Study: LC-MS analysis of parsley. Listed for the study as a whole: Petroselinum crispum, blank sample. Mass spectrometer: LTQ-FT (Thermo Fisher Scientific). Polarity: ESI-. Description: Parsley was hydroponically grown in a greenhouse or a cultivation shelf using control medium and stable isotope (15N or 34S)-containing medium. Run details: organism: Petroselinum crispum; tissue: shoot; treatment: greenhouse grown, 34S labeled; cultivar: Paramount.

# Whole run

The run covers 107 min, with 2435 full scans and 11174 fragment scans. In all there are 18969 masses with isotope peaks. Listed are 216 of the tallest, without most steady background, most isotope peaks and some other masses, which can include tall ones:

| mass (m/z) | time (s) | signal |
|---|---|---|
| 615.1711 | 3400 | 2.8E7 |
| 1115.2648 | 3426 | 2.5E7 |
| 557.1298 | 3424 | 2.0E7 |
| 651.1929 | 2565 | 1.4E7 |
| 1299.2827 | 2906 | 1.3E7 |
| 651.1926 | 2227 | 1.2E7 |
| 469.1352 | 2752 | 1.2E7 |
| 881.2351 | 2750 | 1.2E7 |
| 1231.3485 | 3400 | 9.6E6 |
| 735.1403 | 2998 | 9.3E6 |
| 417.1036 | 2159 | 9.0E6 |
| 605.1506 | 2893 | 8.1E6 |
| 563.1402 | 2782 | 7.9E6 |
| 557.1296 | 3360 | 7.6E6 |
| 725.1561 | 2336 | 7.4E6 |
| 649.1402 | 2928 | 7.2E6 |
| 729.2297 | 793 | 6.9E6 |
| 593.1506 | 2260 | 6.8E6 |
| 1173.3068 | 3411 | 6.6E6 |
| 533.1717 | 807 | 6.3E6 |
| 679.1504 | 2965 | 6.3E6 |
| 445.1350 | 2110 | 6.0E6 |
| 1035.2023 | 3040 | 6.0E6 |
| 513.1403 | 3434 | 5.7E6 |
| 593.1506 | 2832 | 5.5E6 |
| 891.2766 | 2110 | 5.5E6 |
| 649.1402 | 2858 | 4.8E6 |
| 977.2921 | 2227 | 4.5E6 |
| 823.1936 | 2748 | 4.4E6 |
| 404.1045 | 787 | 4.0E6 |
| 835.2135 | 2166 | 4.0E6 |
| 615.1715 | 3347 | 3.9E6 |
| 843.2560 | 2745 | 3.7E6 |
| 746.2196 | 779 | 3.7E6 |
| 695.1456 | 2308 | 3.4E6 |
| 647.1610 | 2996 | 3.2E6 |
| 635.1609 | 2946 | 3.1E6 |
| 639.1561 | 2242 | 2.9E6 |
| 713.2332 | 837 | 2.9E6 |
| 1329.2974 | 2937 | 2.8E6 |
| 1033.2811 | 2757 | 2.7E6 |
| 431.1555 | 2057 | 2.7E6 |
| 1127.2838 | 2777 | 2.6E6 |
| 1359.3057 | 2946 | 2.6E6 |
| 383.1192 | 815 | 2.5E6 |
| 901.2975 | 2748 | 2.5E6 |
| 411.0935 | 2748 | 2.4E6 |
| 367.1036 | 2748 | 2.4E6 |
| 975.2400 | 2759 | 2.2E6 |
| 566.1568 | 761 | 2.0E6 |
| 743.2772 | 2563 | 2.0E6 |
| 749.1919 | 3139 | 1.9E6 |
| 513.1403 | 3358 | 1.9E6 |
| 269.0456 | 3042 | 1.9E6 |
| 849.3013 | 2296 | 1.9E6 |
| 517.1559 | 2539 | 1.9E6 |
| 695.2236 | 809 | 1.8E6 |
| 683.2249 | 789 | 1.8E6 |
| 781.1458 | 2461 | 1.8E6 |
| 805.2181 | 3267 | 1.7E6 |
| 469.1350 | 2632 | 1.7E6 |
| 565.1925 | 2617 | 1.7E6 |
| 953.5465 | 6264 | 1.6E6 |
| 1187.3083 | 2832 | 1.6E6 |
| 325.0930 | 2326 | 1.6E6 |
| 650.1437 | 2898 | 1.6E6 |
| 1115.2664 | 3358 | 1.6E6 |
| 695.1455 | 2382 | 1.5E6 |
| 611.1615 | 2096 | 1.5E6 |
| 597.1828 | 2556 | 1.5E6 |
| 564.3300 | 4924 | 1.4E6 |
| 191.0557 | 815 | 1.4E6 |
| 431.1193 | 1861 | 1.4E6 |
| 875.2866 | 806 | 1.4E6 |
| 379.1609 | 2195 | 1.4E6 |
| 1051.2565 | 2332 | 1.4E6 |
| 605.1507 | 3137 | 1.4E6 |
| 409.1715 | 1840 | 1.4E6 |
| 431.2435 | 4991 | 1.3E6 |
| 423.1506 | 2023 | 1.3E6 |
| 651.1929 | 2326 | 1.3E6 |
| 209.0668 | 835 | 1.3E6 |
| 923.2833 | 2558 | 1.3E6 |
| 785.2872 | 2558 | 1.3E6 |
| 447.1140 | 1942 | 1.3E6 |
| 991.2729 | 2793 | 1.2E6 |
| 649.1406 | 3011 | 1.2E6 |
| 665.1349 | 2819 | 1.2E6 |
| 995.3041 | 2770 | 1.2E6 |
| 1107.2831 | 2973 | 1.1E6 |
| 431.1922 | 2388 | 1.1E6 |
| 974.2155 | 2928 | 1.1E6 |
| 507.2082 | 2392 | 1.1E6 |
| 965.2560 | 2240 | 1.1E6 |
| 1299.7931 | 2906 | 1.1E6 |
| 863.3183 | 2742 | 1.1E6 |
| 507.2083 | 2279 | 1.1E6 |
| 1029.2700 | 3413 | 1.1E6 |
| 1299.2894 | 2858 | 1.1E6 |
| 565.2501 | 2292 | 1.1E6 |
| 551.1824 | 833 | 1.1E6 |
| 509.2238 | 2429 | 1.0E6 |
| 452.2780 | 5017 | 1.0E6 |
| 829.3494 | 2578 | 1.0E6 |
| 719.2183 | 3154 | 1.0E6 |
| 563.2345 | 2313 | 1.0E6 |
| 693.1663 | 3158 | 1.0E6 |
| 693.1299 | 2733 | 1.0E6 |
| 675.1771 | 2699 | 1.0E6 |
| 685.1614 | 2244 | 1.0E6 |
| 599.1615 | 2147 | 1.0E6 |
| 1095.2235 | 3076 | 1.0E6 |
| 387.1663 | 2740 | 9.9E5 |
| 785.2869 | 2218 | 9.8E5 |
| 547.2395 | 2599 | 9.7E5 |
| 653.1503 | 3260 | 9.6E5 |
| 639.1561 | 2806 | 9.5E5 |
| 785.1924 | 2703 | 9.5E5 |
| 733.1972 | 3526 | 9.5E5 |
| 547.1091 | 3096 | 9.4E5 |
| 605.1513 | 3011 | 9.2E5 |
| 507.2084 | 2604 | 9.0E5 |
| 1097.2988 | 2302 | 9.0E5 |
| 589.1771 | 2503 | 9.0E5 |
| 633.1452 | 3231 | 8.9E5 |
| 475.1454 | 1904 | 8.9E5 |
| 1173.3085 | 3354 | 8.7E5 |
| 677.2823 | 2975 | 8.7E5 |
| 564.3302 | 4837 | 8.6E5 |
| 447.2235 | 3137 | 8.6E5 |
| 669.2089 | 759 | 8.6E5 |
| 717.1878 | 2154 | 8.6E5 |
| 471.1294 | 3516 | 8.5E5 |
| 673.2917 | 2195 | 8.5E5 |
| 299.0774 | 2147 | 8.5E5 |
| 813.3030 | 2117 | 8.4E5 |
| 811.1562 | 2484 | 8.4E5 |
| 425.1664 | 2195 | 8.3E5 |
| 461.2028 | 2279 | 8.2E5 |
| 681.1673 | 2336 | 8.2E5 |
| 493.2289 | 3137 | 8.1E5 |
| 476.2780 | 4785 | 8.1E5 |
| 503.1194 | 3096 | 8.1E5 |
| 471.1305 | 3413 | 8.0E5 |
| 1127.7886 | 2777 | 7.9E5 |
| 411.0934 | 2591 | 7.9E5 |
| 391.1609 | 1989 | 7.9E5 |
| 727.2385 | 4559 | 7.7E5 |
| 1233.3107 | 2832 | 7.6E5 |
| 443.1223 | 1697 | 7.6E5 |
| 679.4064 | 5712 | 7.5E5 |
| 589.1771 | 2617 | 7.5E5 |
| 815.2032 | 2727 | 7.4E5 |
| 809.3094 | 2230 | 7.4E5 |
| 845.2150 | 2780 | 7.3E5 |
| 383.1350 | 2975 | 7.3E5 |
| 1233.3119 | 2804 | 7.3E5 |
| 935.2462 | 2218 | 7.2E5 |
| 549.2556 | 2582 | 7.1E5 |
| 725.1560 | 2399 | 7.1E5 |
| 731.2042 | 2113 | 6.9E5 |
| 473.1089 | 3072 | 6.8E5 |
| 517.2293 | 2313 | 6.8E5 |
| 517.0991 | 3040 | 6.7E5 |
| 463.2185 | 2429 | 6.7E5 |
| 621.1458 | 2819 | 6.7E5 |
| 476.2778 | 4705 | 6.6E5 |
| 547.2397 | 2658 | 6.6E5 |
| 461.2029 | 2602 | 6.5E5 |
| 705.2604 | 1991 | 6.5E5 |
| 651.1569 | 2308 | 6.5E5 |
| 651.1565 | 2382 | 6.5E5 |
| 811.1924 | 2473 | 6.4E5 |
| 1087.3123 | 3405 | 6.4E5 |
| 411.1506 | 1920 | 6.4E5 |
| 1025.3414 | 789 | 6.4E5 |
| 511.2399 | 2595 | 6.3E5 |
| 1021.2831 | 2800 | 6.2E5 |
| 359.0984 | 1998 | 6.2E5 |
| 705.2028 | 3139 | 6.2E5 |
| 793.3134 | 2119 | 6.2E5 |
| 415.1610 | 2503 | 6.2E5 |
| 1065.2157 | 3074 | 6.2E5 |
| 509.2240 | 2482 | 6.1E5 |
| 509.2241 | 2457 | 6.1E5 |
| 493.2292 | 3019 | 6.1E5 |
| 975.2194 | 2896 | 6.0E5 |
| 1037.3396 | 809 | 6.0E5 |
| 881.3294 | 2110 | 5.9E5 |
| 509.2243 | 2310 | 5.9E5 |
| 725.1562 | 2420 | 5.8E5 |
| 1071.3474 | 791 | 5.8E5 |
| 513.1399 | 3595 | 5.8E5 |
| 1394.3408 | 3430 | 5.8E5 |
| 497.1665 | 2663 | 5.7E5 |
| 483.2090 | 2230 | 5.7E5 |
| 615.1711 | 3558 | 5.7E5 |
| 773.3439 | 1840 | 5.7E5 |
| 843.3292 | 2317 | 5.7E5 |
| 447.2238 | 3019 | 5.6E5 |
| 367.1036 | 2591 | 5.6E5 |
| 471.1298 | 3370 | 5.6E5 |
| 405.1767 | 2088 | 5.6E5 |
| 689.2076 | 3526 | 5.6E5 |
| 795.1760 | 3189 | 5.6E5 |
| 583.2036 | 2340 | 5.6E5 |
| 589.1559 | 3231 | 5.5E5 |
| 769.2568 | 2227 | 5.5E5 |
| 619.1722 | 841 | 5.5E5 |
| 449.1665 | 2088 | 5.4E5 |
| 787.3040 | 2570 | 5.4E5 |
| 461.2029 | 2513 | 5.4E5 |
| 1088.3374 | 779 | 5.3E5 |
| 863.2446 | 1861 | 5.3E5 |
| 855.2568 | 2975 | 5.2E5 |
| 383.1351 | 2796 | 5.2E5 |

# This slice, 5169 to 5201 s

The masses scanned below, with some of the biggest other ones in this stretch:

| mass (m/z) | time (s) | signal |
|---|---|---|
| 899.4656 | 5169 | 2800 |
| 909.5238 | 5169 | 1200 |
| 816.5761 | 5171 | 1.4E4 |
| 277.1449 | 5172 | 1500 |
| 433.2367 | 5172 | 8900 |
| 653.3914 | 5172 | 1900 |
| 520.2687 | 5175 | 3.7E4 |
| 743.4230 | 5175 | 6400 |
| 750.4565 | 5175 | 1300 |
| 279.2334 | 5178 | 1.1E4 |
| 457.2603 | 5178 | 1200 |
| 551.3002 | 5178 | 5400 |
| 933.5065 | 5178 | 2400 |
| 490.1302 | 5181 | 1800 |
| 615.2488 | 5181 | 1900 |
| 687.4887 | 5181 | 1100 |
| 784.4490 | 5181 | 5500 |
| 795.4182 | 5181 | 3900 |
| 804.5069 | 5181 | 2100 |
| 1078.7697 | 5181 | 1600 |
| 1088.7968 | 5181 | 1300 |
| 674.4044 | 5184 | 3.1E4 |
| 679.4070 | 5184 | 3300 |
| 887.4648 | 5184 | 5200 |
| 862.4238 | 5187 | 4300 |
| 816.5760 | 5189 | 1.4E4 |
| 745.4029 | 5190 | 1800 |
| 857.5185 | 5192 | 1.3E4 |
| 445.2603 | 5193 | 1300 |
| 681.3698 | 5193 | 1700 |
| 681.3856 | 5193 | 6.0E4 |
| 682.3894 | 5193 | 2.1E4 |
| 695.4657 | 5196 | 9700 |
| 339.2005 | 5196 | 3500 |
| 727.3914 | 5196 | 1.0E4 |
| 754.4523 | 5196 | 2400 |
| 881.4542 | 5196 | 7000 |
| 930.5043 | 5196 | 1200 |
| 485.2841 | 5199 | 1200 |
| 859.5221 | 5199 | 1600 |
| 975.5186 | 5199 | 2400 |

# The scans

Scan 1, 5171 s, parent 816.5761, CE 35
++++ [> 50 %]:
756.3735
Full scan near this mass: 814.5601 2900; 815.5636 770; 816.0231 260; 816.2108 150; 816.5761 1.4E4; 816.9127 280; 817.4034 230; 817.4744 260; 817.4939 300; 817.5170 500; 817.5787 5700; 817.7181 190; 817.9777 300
The ion is C44H83NO10P-. Some main peaks are unassigned, so the spectrum may be mixed.

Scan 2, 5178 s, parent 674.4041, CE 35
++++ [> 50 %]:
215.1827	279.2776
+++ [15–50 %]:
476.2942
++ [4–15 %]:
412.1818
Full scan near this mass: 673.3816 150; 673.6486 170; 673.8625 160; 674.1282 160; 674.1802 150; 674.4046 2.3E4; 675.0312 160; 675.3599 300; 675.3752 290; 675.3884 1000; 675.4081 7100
Ion formula probably C34H61NO10P-. A better scan would help confirm this.

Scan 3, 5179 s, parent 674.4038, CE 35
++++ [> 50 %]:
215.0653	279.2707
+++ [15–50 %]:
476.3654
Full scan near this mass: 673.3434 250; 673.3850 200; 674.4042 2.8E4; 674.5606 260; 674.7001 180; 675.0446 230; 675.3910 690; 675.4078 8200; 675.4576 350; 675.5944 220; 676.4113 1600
A weak lead: PS 28:2, C34H62NO10P, [M-H]-. A better scan would help confirm this.
Annotated peaks: 279.2707 C19H35O-

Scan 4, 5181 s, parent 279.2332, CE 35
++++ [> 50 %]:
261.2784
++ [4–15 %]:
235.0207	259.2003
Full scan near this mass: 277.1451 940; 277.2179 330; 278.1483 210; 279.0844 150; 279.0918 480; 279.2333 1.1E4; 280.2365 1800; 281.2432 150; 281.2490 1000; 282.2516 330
Ion formula probably C18H31O2-. Some main peaks are unassigned, so the spectrum may be mixed.

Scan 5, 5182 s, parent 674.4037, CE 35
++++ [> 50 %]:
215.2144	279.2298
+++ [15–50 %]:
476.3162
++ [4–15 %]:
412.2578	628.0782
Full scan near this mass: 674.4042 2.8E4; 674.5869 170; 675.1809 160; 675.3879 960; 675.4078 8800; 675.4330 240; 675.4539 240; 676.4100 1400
Ion formula probably C34H61NO10P-. A better scan would help confirm this. Some main peaks are unassigned, so the spectrum may be mixed.

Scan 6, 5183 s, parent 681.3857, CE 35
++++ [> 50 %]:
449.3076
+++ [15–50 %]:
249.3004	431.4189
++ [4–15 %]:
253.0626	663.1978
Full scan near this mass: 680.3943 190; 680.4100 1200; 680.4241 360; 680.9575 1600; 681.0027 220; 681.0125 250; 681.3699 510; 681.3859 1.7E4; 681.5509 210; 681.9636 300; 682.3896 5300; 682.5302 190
Ion formula probably C36H57O12-. A better scan would help confirm this.

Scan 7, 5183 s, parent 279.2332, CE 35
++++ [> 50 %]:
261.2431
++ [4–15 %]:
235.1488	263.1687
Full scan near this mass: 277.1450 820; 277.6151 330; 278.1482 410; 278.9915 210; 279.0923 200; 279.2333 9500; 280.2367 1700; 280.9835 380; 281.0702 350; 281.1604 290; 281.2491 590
Ion formula probably C18H31O2-. Some main peaks are unassigned, so the spectrum may be mixed.

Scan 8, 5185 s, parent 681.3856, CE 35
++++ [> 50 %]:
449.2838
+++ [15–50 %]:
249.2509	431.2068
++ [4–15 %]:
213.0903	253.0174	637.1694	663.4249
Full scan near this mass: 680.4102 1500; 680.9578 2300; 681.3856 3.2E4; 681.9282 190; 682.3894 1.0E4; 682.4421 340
Ion formula probably C36H57O12-. A better scan would help confirm this. Some main peaks are unassigned, so the spectrum may be mixed.

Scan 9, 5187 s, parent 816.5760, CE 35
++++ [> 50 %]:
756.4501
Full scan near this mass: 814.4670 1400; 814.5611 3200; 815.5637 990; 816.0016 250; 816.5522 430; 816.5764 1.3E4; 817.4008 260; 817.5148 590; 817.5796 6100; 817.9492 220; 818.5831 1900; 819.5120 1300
Ion formula probably C44H83NO10P-. Some main peaks are unassigned, so the spectrum may be mixed.

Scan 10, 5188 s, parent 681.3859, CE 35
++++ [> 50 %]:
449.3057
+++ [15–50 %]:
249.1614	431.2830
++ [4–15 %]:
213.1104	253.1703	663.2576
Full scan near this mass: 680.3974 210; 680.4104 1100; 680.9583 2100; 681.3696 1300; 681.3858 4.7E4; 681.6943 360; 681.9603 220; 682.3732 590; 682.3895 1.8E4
Ion formula probably C36H57O12-. A better scan would help confirm this. Some main peaks are unassigned, so the spectrum may be mixed.

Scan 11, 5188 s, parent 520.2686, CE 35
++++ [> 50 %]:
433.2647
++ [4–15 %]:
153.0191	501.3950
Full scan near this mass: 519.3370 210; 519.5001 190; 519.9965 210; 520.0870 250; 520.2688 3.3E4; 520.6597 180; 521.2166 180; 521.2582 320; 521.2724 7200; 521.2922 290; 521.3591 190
Ion formula probably C24H43NO9P-. A better scan would help confirm this.

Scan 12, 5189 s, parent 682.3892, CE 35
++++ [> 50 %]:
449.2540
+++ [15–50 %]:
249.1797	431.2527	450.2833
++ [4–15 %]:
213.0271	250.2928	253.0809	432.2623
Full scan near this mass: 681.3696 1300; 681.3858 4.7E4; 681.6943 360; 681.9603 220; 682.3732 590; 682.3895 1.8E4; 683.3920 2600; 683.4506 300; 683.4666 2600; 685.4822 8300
Ion formula probably C36H57O12-. The selected precursor is its M+1 isotope peak.

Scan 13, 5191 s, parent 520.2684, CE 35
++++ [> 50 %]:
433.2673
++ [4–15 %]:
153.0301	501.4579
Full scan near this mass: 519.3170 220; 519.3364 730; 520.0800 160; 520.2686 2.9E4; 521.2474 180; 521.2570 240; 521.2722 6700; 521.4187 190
Ion formula probably C24H43NO9P-. A better scan would help confirm this.

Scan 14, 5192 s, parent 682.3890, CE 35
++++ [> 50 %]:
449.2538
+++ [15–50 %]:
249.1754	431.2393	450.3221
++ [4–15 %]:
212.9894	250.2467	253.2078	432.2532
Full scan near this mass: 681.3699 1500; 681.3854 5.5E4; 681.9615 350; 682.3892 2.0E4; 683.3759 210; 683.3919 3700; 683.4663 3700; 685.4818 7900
Ion formula probably C36H57O12-. The selected precursor is its M+1 isotope peak.

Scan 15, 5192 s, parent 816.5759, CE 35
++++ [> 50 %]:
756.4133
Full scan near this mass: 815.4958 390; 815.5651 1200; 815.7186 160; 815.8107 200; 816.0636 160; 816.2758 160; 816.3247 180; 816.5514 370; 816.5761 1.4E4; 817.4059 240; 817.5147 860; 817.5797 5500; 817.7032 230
The ion is C44H83NO10P-. Some main peaks are unassigned, so the spectrum may be mixed.

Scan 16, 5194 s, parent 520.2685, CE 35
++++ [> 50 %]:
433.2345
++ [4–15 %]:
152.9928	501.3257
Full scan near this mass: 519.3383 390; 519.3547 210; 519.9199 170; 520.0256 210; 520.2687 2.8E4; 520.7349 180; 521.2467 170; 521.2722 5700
A weak lead: LPS 18:2, C24H44NO9P, [M-H]-.
Annotated peaks: 433.2345 C21H38O7P-

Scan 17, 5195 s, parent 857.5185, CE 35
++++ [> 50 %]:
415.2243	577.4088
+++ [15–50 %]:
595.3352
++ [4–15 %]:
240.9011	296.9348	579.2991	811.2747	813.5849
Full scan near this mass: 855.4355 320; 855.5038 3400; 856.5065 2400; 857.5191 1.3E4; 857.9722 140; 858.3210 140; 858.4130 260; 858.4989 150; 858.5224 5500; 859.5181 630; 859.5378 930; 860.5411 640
Ion formula probably C45H78O13P-. Likely class: Glycerophospholipids.
Annotated peaks: 415.2243 C21H36O6P- | 577.4088 C34H57O7-

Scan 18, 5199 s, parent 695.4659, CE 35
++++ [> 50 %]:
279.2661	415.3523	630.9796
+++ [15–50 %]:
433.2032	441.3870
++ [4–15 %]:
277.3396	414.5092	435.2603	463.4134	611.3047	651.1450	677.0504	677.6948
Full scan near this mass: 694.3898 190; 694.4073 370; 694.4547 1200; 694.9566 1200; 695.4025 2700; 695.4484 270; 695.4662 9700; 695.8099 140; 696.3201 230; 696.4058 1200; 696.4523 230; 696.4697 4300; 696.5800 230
Ion formula probably C39H68O8P-. Some main peaks are unassigned, so the spectrum may be mixed.

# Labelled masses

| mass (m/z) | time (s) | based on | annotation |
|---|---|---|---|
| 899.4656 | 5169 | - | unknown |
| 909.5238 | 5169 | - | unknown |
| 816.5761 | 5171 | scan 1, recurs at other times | probably C44H83NO10P- (the spectrum may be mixed) (perhaps background, or a peak's tail) |
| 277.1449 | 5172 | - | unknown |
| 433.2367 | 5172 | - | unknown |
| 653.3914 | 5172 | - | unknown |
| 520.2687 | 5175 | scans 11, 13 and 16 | tentatively LPS 18:2, C24H44NO9P [M-H]- |
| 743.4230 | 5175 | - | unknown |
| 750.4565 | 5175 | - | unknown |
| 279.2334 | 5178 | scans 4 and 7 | tentatively C18H31O2- (the spectrum may be mixed) |
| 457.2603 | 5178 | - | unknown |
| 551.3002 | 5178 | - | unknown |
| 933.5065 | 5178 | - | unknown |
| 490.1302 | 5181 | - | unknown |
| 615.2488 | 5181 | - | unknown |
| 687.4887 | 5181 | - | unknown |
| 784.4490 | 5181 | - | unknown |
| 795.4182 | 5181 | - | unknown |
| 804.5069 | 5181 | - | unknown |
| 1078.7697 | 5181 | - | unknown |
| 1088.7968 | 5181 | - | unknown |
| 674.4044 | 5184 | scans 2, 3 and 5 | tentatively PS 28:2, C34H62NO10P [M-H]- |
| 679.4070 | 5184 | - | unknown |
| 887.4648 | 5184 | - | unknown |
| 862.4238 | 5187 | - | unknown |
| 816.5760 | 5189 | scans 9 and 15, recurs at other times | tentatively C44H83NO10P- (the spectrum may be mixed) (perhaps background, or a peak's tail) |
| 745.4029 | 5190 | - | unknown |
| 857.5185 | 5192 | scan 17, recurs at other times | tentatively C45H78O13P- (perhaps background, or a peak's tail) |
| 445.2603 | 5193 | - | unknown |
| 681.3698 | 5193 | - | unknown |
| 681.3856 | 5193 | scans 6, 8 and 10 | tentatively C36H57O12- |
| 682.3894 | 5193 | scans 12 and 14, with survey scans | probably an isotope peak of 681.3856 |
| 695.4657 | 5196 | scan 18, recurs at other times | tentatively C39H68O8P- (the spectrum may be mixed) (perhaps background, or a peak's tail) |
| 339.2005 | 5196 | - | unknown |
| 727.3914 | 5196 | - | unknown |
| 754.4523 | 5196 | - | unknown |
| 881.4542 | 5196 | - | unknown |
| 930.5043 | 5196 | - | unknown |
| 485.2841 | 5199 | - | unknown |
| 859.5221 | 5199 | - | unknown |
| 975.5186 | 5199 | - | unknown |